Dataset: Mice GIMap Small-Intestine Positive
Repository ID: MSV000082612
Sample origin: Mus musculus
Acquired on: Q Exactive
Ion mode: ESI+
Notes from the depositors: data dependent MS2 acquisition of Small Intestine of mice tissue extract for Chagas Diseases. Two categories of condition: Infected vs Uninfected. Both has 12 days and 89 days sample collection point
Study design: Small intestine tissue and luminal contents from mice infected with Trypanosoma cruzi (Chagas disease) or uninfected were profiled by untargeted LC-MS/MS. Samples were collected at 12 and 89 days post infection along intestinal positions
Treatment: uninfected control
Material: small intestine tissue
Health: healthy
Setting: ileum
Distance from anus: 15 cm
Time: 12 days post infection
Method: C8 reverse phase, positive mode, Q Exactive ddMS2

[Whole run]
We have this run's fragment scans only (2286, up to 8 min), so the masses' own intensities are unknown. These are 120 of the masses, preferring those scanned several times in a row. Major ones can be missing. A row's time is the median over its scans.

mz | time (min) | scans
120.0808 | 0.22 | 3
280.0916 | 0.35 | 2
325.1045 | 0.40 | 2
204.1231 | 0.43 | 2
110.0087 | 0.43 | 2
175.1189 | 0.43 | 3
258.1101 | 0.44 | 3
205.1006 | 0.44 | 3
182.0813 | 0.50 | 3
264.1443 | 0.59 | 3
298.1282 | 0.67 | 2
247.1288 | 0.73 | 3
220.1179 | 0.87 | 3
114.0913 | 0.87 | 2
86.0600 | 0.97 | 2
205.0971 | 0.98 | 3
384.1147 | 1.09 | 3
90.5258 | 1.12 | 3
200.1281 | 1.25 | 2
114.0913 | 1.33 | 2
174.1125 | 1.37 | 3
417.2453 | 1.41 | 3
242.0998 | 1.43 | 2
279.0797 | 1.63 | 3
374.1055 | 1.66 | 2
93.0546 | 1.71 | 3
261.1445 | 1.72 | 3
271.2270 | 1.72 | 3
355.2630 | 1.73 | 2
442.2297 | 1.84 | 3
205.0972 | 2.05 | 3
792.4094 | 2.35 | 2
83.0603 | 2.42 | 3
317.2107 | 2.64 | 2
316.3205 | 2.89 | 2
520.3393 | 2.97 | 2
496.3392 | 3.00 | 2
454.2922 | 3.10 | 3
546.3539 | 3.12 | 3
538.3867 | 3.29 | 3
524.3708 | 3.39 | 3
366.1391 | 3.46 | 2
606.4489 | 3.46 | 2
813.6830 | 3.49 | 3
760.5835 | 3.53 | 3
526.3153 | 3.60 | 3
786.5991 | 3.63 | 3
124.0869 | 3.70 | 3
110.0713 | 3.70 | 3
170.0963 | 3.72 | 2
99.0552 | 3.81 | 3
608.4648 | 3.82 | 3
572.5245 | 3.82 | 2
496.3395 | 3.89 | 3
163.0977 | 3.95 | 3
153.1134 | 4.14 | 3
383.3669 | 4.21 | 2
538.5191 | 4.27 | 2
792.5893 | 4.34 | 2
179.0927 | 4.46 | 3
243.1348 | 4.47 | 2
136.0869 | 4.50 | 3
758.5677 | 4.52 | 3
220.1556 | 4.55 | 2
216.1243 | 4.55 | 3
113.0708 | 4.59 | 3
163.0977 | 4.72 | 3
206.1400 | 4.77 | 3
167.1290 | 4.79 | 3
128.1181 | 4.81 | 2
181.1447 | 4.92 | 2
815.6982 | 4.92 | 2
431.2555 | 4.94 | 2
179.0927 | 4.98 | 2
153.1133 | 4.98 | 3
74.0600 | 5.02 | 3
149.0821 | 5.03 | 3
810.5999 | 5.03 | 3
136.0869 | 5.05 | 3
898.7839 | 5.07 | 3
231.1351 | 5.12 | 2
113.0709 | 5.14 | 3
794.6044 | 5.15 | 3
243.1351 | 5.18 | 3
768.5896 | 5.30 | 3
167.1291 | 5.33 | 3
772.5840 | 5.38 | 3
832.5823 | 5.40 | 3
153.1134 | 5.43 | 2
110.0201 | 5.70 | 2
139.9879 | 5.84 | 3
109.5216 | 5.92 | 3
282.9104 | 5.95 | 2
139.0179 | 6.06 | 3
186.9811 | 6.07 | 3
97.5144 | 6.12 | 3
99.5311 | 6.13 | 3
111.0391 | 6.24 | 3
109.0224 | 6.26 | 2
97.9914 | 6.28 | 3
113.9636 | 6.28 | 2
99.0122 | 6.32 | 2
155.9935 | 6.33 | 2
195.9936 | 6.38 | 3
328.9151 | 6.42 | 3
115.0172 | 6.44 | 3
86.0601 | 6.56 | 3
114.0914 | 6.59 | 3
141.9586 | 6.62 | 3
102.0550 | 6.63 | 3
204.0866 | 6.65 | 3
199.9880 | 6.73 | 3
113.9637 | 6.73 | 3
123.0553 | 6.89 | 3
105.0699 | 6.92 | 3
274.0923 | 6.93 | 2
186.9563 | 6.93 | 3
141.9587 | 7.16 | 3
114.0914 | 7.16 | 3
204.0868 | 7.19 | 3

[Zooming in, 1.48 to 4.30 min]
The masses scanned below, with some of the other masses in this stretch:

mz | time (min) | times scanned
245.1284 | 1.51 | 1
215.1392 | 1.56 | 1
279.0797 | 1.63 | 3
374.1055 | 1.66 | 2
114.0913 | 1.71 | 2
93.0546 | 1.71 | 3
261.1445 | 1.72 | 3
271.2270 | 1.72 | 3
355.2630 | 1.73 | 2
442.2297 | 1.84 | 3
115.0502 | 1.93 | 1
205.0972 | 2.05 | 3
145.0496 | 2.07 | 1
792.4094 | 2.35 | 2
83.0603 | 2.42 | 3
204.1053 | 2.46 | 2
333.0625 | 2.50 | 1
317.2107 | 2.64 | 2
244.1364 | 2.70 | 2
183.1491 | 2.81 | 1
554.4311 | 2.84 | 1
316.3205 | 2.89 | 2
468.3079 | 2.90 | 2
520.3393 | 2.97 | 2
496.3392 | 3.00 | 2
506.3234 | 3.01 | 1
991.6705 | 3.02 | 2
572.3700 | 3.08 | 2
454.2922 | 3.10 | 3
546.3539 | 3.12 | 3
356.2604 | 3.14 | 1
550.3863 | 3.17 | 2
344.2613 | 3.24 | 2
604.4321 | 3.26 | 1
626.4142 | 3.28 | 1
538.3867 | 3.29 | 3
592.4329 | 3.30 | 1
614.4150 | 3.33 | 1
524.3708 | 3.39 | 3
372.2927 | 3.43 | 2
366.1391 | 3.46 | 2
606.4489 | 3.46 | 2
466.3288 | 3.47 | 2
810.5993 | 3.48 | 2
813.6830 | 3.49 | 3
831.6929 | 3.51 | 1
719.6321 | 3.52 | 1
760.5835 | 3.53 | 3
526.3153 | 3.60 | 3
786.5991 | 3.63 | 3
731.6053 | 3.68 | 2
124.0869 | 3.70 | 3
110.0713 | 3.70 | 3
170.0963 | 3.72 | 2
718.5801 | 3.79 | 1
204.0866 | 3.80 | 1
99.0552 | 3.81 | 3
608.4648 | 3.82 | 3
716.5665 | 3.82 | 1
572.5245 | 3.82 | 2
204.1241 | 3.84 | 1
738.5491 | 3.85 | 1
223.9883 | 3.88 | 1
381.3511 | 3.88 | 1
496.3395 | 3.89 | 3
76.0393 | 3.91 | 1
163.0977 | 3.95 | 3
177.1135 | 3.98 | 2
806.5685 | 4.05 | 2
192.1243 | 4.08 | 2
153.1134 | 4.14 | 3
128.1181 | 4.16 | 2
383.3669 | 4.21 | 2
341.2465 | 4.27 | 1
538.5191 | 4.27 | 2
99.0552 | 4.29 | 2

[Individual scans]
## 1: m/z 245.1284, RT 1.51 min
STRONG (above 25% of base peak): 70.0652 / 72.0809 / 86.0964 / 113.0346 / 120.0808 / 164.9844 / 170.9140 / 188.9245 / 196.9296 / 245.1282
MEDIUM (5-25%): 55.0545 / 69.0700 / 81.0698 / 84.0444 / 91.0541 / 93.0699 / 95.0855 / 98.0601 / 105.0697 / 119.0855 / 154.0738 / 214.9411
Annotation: Likely cyclo(L-Phe-D-Pro), O=C1NC(Cc2ccccc2)C(=O)N2CCCC12 or a close isomer (C14H16N2O2, [M+H]+). Confidence 0.81. Class: Carboxylic acids and derivatives.
Peak assignments:
245.1282 C14H17N2O2+ (precursor)
154.0738 C7H10N2O2+•
120.0808 C8H10N+
119.0855 C9H11+
113.0346 C4H5N2O2+
105.0697 C8H9+
98.0601 C5H8NO+
95.0855 C7H11+
93.0699 C7H9+
91.0541 C7H7+
86.0964 C5H12N+
84.0444 C4H6NO+
81.0698 C6H9+
72.0809 C4H10N+
70.0652 C4H8N+
69.0700 C5H9+
55.0545 C4H7+

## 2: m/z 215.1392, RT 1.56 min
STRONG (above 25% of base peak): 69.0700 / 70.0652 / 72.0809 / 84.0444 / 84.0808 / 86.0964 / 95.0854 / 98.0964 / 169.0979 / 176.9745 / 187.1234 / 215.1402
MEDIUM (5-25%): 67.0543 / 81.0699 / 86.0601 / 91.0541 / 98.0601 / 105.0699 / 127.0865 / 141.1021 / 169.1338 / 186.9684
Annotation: Ion C10H19N2O3+, likely [M+H]+ of C10H18N2O3; structure open. Confidence 0.86.
Peak assignments:
215.1402 C10H19N2O3+ (precursor)
169.1338 C9H17N2O+ loss of CH2O2
169.0979 C8H13N2O2+ loss of C2H6O
141.1021 C7H13N2O+ loss of C3H6O2
127.0865 C6H11N2O+ loss of C4H8O2
105.0699 C8H9+
98.0964 C6H12N+
98.0601 C5H8NO+
95.0854 C7H11+
91.0541 C7H7+
86.0964 C5H12N+
86.0601 C4H8NO+
84.0808 C5H10N+
84.0444 C4H6NO+
81.0699 C6H9+
72.0809 C4H10N+
70.0652 C4H8N+
69.0700 C5H9+
67.0543 C5H7+

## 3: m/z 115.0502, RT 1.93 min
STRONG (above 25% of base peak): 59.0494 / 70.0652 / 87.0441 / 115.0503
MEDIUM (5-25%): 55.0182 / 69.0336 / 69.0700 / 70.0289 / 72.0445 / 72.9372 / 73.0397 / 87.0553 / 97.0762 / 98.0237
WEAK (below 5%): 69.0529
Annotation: Ion C4H7N2O2+, likely [M+H]+ of C4H6N2O2; structure open.

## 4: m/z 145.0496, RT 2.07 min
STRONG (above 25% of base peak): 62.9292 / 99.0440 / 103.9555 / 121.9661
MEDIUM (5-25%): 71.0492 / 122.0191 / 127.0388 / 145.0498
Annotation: Ion formula C6H9O4+; adduct and structure open. Some main peaks are unassigned, so the spectrum may be mixed.

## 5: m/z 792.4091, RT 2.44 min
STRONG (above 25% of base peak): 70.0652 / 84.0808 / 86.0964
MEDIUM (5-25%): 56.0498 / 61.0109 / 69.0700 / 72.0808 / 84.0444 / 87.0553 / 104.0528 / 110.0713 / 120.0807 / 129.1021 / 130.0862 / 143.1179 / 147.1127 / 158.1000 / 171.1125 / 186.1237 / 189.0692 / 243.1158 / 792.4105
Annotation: Best ion formula, uncertain: C33H62N9O9S2+. Confidence 0.71.
Peak assignments:
792.4105 C33H62N9O9S2+ (precursor)
186.1237 C8H16N3O2+
171.1125 C8H15N2O2+
158.1000 C8H16NS+
147.1127 C6H15N2O2+
143.1179 C7H15N2O+
130.0862 C6H12NO2+
129.1021 C6H13N2O+
120.0807 C8H10N+
110.0713 C5H8N3+
104.0528 C4H10NS+
87.0553 C3H7N2O+
86.0964 C5H12N+
84.0808 C5H10N+
84.0444 C4H6NO+
72.0808 C4H10N+
70.0652 C4H8N+
69.0700 C5H9+
61.0109 C2H5S+
56.0498 C3H6N+

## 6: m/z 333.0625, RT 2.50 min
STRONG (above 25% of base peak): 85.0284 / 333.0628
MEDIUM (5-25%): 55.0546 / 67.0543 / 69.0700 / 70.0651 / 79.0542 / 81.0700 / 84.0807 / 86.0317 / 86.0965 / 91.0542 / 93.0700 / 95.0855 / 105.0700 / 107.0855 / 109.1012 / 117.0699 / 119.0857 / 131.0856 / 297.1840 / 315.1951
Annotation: [M+Na]+ of C12H14N4O4S; best candidate, uncertain: Sulfadimethoxine, COc1cc(NS(=O)(=O)c2ccc(N)cc2)nc(OC)n1. Confidence 0.62. Class: Benzene and substituted derivatives. Another ion of the same compound would help confirm this.
Peak assignments:
333.0628 C12H14N4NaO4S+ (precursor)
131.0856 C10H11+
119.0857 C9H11+
117.0699 C9H9+
109.1012 C8H13+
107.0855 C8H11+
105.0700 C8H9+
95.0855 C7H11+
93.0700 C7H9+
91.0542 C7H7+
85.0284 C4H5O2+
84.0807 C5H10N+
81.0700 C6H9+
79.0542 C6H7+
70.0651 C4H8N+
69.0700 C5H9+
67.0543 C5H7+
55.0546 C4H7+

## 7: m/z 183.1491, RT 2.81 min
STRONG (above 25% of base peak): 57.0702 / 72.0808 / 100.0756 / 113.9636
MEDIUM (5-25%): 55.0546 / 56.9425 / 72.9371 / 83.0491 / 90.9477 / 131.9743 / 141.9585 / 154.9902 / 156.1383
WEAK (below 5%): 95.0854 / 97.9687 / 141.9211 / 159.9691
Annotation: Best ion formula, uncertain: C10H19N2O+. May be an in-source fragment. Confidence 0.69.
Peak assignments:
156.1383 C9H18NO+ loss of HCN
100.0756 C5H10NO+ loss of C5H9N
95.0854 C7H11+ loss of C3H8N2O
83.0491 C5H7O+
72.0808 C4H10N+
57.0702 C4H9+
55.0546 C4H7+

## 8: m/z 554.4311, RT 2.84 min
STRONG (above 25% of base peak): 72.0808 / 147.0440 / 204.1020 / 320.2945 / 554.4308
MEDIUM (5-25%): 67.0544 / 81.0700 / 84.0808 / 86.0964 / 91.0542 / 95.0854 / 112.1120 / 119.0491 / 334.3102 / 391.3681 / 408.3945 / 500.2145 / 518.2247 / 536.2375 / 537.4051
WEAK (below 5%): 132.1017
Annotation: Formula candidates: C34H56N3O3+ 0.88. Assuming C34H56N3O3+: assigned product ions: 537.4051 C34H53N2O3+, 408.3945 C25H50N3O+, 391.3681 C25H47N2O+, 334.3102 C22H40NO+, 320.2945 C21H38NO+, 204.1020 C12H14NO2+, 147.0440 C9H7O2+, 132.1017 C6H14NO2+, 119.0491 C8H7O+, 112.1120 C7H14N+, 95.0854 C7H11+, 91.0542 C7H7+, 86.0964 C5H12N+, 84.0808 C5H10N+, 81.0700 C6H9+, 72.0808 C4H10N+, 67.0544 C5H7+.

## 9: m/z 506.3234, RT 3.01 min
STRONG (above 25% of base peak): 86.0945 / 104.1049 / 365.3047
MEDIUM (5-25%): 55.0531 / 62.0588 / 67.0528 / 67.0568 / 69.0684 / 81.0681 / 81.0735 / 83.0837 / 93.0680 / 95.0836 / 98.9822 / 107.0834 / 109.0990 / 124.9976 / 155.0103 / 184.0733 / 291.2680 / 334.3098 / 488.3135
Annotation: Ion formula C25H49NO7P+; adduct and structure open. This scan alone may not settle the call.

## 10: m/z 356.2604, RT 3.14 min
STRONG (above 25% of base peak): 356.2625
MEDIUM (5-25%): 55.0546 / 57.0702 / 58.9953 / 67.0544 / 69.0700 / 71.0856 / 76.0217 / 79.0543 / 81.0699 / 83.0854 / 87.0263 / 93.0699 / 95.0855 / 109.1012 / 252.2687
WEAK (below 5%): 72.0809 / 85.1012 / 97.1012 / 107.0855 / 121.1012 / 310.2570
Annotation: Best ion formula, uncertain: C20H38NO2S+. Confidence 0.67.
Structure candidates for C20H37NO2S [M+H]+, most likely first:
0.20 CCCCCCCCC=CCCCCCCC1NC(C(=O)O)CS1 (in silico)
0.80 none of these
Peak assignments:
356.2625 C20H38NO2S+ (precursor)
310.2570 C19H36NS+ loss of CH2O2
252.2687 C17H34N+
121.1012 C9H13+
109.1012 C8H13+
107.0855 C8H11+
97.1012 C7H13+
95.0855 C7H11+
93.0699 C7H9+
87.0263 C4H7S+
85.1012 C6H13+
83.0854 C6H11+
81.0699 C6H9+
79.0543 C6H7+
76.0217 C2H6NS+
72.0809 C4H10N+
71.0856 C5H11+
69.0700 C5H9+
67.0544 C5H7+
58.9953 C2H3S+
57.0702 C4H9+
55.0546 C4H7+

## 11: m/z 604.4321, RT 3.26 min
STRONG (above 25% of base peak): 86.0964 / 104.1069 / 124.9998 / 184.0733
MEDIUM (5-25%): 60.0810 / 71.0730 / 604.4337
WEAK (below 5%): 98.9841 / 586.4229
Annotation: lysophosphatidylcholine; LPC 24:2; C32H62NO7P; [M+H]+.
Peak assignments:
604.4337 C32H63NO7P+ (precursor)
586.4229 C32H61NO6P+ loss of H2O
184.0733 C5H15NO4P+
124.9998 C2H6O4P+
104.1069 C5H14NO+
98.9841 H4O4P+
86.0964 C5H12N+
60.0810 C3H10N+

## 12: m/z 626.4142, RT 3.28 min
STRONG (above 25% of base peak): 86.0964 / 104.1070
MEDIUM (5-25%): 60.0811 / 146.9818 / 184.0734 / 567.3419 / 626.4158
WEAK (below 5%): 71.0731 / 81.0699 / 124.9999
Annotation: Elutes with scan 11, and the two masses fit one molecule, C32H62NO7P, as [M+H]+ there and [M+Na]+ here. A weak lead: LPC 24:2, C32H62NO7P, [M+Na]+. Confidence 0.54.
Peak assignments:
626.4158 C32H62NNaO7P+ (precursor)
567.3419 C29H53NaO7P+ loss of C3H9N
146.9818 C2H5NaO4P+
104.1070 C5H14NO+
86.0964 C5H12N+
81.0699 C6H9+
60.0811 C3H10N+

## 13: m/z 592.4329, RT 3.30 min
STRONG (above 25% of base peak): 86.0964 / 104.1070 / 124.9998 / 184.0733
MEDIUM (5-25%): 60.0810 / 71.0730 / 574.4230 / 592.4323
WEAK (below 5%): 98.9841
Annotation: [M+H]+ of LPC 23:1, C31H62NO7P (rule-based lipid annotation).
Peak assignments:
592.4323 C31H63NO7P+ (precursor)
574.4230 C31H61NO6P+ loss of H2O
184.0733 C5H15NO4P+
124.9998 C2H6O4P+
104.1070 C5H14NO+
98.9841 H4O4P+
86.0964 C5H12N+
60.0810 C3H10N+

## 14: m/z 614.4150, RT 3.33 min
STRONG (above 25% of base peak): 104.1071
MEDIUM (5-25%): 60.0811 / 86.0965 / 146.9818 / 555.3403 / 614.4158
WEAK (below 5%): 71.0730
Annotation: Appears at about the same time as scan 13, and the two masses fit one molecule, C31H62NO7P, as [M+H]+ there and [M+Na]+ here. A weak lead: LPC 23:1, C31H62NO7P, [M+Na]+. Confidence 0.52.
Peak assignments:
614.4158 C31H62NNaO7P+ (precursor)
555.3403 C28H53NaO7P+ loss of C3H9N
146.9818 C2H5NaO4P+
104.1071 C5H14NO+
86.0965 C5H12N+
60.0811 C3H10N+

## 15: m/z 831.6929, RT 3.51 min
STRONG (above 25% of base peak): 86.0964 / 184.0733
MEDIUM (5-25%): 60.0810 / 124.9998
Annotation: Best ion formula, uncertain: C47H96N2O7P+. Another ion of the same compound would help confirm this. Confidence 0.90.
Peak assignments:
184.0733 C5H15NO4P+
124.9998 C2H6O4P+
86.0964 C5H12N+
60.0810 C3H10N+

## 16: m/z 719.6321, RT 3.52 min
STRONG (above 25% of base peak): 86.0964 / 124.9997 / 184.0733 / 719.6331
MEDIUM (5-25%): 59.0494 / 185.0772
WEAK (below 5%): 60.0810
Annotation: Low-mass fragments fit 86.0964 C5H12N+, 59.0494 C3H7O+.

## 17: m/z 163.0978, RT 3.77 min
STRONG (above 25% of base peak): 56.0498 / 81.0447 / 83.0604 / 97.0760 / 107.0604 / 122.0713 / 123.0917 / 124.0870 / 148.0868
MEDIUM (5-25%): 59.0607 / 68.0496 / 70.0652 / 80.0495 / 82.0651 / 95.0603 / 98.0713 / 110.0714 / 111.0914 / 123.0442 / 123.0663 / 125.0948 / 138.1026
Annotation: Best ion formula, uncertain: C8H11N4+. Confidence 0.90.
Peak assignments:
124.0870 C6H10N3+ loss of C2HN
123.0917 C7H11N2+ loss of CN2
123.0663 C5H7N4+ loss of C3H4
122.0713 C6H8N3+ loss of C2H3N
110.0714 C5H8N3+ loss of C3H3N
107.0604 C6H7N2+ loss of C2H4N2
98.0713 C4H8N3+ loss of C4H3N
97.0760 C5H9N2+ loss of C3H2N2
95.0603 C5H7N2+ loss of C3H4N2
83.0604 C4H7N2+ loss of C4H4N2
82.0651 C5H8N+ loss of C3H3N3
81.0447 C4H5N2+ loss of C4H6N2
80.0495 C5H6N+ loss of C3H5N3
70.0652 C4H8N+ loss of C4H3N3
68.0496 C4H6N+ loss of C4H5N3
59.0607 C2H7N2+
56.0498 C3H6N+

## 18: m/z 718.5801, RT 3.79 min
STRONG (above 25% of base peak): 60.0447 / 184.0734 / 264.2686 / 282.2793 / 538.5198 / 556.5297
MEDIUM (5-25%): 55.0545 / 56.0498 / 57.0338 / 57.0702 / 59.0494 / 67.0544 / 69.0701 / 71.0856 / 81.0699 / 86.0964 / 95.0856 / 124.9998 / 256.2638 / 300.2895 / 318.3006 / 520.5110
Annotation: Low-mass fragments fit 95.0856 C7H11+, 86.0964 C5H12N+, 81.0699 C6H9+, 71.0856 C5H11+, 69.0701 C5H9+, 67.0544 C5H7+, 60.0447 C2H6NO+, 59.0494 C3H7O+, 57.0702 C4H9+, 57.0338 C3H5O+, 56.0498 C3H6N+, 55.0545 C4H7+.

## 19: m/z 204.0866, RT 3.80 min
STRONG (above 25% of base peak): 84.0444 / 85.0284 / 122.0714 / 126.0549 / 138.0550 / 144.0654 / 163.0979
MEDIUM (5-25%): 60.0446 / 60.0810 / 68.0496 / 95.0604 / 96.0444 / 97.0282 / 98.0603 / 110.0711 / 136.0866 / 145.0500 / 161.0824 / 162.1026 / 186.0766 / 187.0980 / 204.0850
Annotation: [M+H-H2O]+ of C8H15NO6; best candidate, uncertain: N-acetylglucosamine, CC(=O)NC1C(O)OC(CO)C(O)C1O. Confidence 0.55. Class: Organooxygen compounds.
Structure candidates, most likely first:
0.55 N-acetylglucosamine, CC(=O)NC1C(O)OC(CO)C(O)C1O as [M+H-H2O]+
0.09 N-Acetyl-glucopyranosylamine, CC(=O)NC1OC(CO)C(O)C(O)C1O as [M+H-H2O]+
0.03 CC1=NC2C(O1)OC(CO)C(O)C2O as [M+H]+
0.33 none of these
Peak assignments:
204.0850 C8H14NO5+ (precursor)
186.0766 C8H12NO4+ loss of H2O
145.0500 C6H9O4+ loss of C2H5NO
144.0654 C6H10NO3+ loss of C2H4O2
138.0550 C7H8NO2+
126.0549 C6H8NO2+ loss of C2H6O3
98.0603 C5H8NO+
97.0282 C5H5O2+
96.0444 C5H6NO+
85.0284 C4H5O2+
84.0444 C4H6NO+
68.0496 C4H6N+
60.0810 C3H10N+
60.0446 C2H6NO+

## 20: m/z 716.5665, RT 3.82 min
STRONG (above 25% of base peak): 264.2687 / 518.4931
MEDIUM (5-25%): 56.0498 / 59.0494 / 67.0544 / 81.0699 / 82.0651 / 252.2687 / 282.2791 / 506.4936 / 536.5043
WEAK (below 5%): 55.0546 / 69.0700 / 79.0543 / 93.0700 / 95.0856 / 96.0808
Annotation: Likely the lipid HexCer 34:1;O3 (C40H77NO9, [M+H]+). Confidence 0.71.
Peak assignments:
536.5043 C34H66NO3+
518.4931 C34H64NO2+
506.4936 C33H64NO2+
282.2791 C18H36NO+
264.2687 C18H34N+
252.2687 C17H34N+
96.0808 C6H10N+
95.0856 C7H11+
93.0700 C7H9+
82.0651 C5H8N+
81.0699 C6H9+
79.0543 C6H7+
69.0700 C5H9+
67.0544 C5H7+
59.0494 C3H7O+
56.0498 C3H6N+
55.0546 C4H7+

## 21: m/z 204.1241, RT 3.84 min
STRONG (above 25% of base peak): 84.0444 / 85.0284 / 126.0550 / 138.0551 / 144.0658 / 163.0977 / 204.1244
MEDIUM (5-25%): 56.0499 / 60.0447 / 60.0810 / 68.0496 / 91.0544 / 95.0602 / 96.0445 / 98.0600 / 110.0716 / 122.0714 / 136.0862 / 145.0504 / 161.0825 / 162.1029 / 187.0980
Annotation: Ion formula C10H14N5+; adduct and structure open. Another ion of the same compound would help confirm this.

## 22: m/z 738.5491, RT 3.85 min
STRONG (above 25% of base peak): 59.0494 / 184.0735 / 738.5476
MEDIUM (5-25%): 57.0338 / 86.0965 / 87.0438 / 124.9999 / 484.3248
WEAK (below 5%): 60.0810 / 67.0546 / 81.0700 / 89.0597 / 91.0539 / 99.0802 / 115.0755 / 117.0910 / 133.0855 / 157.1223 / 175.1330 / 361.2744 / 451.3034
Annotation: Elutes with scan 20, and the two masses fit one molecule, C40H77NO9, as [M+H]+ there and [M+Na]+ here. From this scan alone: Low-mass fragments fit 117.0910 C6H13O2+, 115.0755 C6H11O2+, 91.0539 C7H7+, 89.0597 C4H9O2+, 87.0438 C4H7O2+, 86.0965 C5H12N+, 59.0494 C3H7O+, 57.0338 C3H5O+. Formula candidates: C40H77NNaO9+ 0.25.

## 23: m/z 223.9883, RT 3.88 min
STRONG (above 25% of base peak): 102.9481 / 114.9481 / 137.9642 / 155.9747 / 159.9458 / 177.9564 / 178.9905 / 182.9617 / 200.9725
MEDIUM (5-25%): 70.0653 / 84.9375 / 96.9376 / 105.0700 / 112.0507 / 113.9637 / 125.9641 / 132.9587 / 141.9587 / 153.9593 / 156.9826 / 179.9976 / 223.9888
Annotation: Likely inorganic or metal-containing ion. This scan alone may not settle the call. Confidence 0.78.

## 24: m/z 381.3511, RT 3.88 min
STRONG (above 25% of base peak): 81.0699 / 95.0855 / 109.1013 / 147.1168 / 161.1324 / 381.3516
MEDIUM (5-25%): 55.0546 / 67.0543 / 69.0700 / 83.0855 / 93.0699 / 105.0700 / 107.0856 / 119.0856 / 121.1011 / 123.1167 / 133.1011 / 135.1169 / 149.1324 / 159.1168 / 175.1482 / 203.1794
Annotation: Ion C28H45+, likely [M+H-H2O]+ of C28H46O; structure open. Confidence 0.72. Class: Steroids and steroid derivatives.
Structure candidates for C28H46O [M+H-H2O]+, most likely first:
0.12 24-Methylenecholesterol, C=C(CCC(C)C1CCC2C3CC=C4CC(O)CCC4(C)C3CCC12C)C(C)C
0.88 none of these
Peak assignments:
381.3516 C28H45+ (precursor)
203.1794 C15H23+
175.1482 C13H19+
161.1324 C12H17+
159.1168 C12H15+
149.1324 C11H17+
147.1168 C11H15+
135.1169 C10H15+
133.1011 C10H13+
123.1167 C9H15+
121.1011 C9H13+
119.0856 C9H11+
109.1013 C8H13+
107.0856 C8H11+
105.0700 C8H9+
95.0855 C7H11+
93.0699 C7H9+
83.0855 C6H11+
81.0699 C6H9+
69.0700 C5H9+
67.0543 C5H7+
55.0546 C4H7+

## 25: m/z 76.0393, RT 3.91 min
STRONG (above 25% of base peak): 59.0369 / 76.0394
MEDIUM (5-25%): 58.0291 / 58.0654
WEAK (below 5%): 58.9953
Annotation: Ion C2H6NO2+, likely [M+H]+ of C2H5NO2; structure open. Confidence 0.99.
Structure candidates for C2H5NO2 [M+H]+, most likely first:
0.22 aci-nitroethane, CC=[N+]([O-])O
0.11 Acetohydroxamic acid, CC(=O)NO
0.04 N-hydroxy-N-methylformamide, CN(O)C=O
0.03 N-methoxymethanimine oxide, C=[N+]([O-])OC
0.60 none of these
Peak assignments:
76.0394 C2H6NO2+ (precursor)
58.0291 C2H4NO+ loss of H2O

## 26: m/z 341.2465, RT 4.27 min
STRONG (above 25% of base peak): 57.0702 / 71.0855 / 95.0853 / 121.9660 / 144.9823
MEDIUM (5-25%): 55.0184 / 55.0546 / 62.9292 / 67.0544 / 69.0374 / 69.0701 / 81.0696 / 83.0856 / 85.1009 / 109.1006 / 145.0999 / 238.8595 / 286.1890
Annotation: Best ion formula, uncertain: C23H33O2+. Confidence 0.72.
Peak assignments:
109.1006 C8H13+
95.0853 C7H11+
85.1009 C6H13+
83.0856 C6H11+
81.0696 C6H9+
71.0855 C5H11+
69.0701 C5H9+
67.0544 C5H7+
57.0702 C4H9+
55.0546 C4H7+
55.0184 C3H3O+

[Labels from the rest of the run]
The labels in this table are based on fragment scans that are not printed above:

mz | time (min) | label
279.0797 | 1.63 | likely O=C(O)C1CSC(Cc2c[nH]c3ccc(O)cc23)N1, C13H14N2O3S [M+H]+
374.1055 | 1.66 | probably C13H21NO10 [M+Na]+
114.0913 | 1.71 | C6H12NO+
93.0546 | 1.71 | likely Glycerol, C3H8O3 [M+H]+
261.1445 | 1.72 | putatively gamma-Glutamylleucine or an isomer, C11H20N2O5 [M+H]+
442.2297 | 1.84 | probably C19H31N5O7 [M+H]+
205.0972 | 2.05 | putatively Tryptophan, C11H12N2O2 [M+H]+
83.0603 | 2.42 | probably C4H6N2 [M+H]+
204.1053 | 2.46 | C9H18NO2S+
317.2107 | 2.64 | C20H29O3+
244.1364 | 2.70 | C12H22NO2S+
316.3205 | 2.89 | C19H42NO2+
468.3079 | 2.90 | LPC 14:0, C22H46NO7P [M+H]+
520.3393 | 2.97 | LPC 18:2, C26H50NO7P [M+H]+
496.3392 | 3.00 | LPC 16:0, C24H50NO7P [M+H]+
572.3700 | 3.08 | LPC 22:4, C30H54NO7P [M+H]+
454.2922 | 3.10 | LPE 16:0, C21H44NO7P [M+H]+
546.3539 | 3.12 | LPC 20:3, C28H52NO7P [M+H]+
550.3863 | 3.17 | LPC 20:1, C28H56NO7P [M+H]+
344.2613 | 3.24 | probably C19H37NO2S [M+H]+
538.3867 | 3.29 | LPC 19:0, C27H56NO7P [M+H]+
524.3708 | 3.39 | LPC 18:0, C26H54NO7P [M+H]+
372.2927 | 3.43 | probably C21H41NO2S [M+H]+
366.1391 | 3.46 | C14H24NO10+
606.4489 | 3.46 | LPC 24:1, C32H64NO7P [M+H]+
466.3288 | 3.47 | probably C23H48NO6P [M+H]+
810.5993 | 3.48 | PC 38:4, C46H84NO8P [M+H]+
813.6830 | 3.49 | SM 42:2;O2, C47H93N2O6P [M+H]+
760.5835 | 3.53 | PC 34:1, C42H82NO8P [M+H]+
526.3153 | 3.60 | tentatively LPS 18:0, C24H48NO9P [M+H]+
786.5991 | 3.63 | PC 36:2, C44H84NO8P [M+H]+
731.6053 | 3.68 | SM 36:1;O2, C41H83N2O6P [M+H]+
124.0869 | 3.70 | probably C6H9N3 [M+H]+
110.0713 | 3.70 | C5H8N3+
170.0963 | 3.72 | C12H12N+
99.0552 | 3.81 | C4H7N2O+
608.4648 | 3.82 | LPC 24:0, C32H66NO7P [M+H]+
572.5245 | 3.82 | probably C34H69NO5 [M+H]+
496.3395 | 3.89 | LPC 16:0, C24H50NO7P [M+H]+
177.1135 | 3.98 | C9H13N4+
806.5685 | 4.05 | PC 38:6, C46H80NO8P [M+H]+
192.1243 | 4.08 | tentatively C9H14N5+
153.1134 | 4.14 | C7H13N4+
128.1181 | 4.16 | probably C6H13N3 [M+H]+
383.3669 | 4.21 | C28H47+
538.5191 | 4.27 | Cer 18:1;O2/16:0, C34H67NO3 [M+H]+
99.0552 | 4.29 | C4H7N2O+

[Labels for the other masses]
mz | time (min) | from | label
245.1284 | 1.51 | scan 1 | likely cyclo(L-Phe-D-Pro) or an isomer, C14H16N2O2 [M+H]+
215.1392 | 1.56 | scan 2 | probably C10H18N2O3 [M+H]+
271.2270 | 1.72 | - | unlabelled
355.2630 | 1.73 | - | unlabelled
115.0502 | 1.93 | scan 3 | probably C4H6N2O2 [M+H]+
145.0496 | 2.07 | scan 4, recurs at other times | probably C6H9O4+ (the spectrum may be mixed) (perhaps background, or a peak's tail)
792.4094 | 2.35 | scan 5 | tentatively C33H62N9O9S2+
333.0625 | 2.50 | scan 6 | tentatively Sulfadimethoxine, C12H14N4O4S [M+Na]+, often an added standard
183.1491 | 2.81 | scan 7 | tentatively C10H19N2O+
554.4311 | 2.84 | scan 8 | unlabelled
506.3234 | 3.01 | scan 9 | probably C25H49NO7P+
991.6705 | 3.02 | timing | probably [2M+H]+ of the molecule that gives 496.3392 (LPC 16:0)
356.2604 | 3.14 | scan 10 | tentatively C20H38NO2S+
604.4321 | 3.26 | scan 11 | LPC 24:2, C32H62NO7P [M+H]+
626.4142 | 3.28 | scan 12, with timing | probably [M+Na]+ of the molecule that gives 604.4321 (LPC 24:2)
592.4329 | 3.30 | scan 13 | LPC 23:1, C31H62NO7P [M+H]+
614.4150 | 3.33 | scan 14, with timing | probably [M+Na]+ of the molecule that gives 592.4329 (LPC 23:1)
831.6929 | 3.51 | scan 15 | tentatively C47H96N2O7P+
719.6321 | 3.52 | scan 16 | unlabelled
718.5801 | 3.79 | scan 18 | unlabelled
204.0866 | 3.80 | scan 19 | tentatively N-acetylglucosamine, C8H15NO6 [M+H-H2O]+
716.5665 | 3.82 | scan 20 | likely HexCer 34:1;O3, C40H77NO9 [M+H]+
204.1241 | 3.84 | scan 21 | probably C10H14N5+
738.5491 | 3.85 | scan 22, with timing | probably [M+Na]+ of the molecule that gives 716.5665 (likely HexCer 34:1;O3)
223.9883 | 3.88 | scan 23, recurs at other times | probably an inorganic or metal-containing ion (perhaps background, or a peak's tail)
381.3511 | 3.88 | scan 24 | probably C28H46O [M+H-H2O]+
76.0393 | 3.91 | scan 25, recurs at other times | probably C2H5NO2 [M+H]+ (perhaps background, or a peak's tail)
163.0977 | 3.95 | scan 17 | tentatively C8H11N4+
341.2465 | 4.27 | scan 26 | tentatively C23H33O2+

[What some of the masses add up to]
- At 3.00 min, 2 masses probably come from one molecule, LPC 16:0 (C24H50NO7P): 496.3392 [M+H]+ and 991.6705 [2M+H]+.
- At 3.26 min, 2 masses probably come from one molecule, LPC 24:2 (C32H62NO7P): 604.4321 [M+H]+ and 626.4142 [M+Na]+.
- At 3.30 min, 2 masses probably come from one molecule, LPC 23:1 (C31H62NO7P): 592.4329 [M+H]+ and 614.4150 [M+Na]+.
- At 3.82 min, 2 masses probably come from one molecule, likely HexCer 34:1;O3 (C40H77NO9): 716.5665 [M+H]+ and 738.5491 [M+Na]+.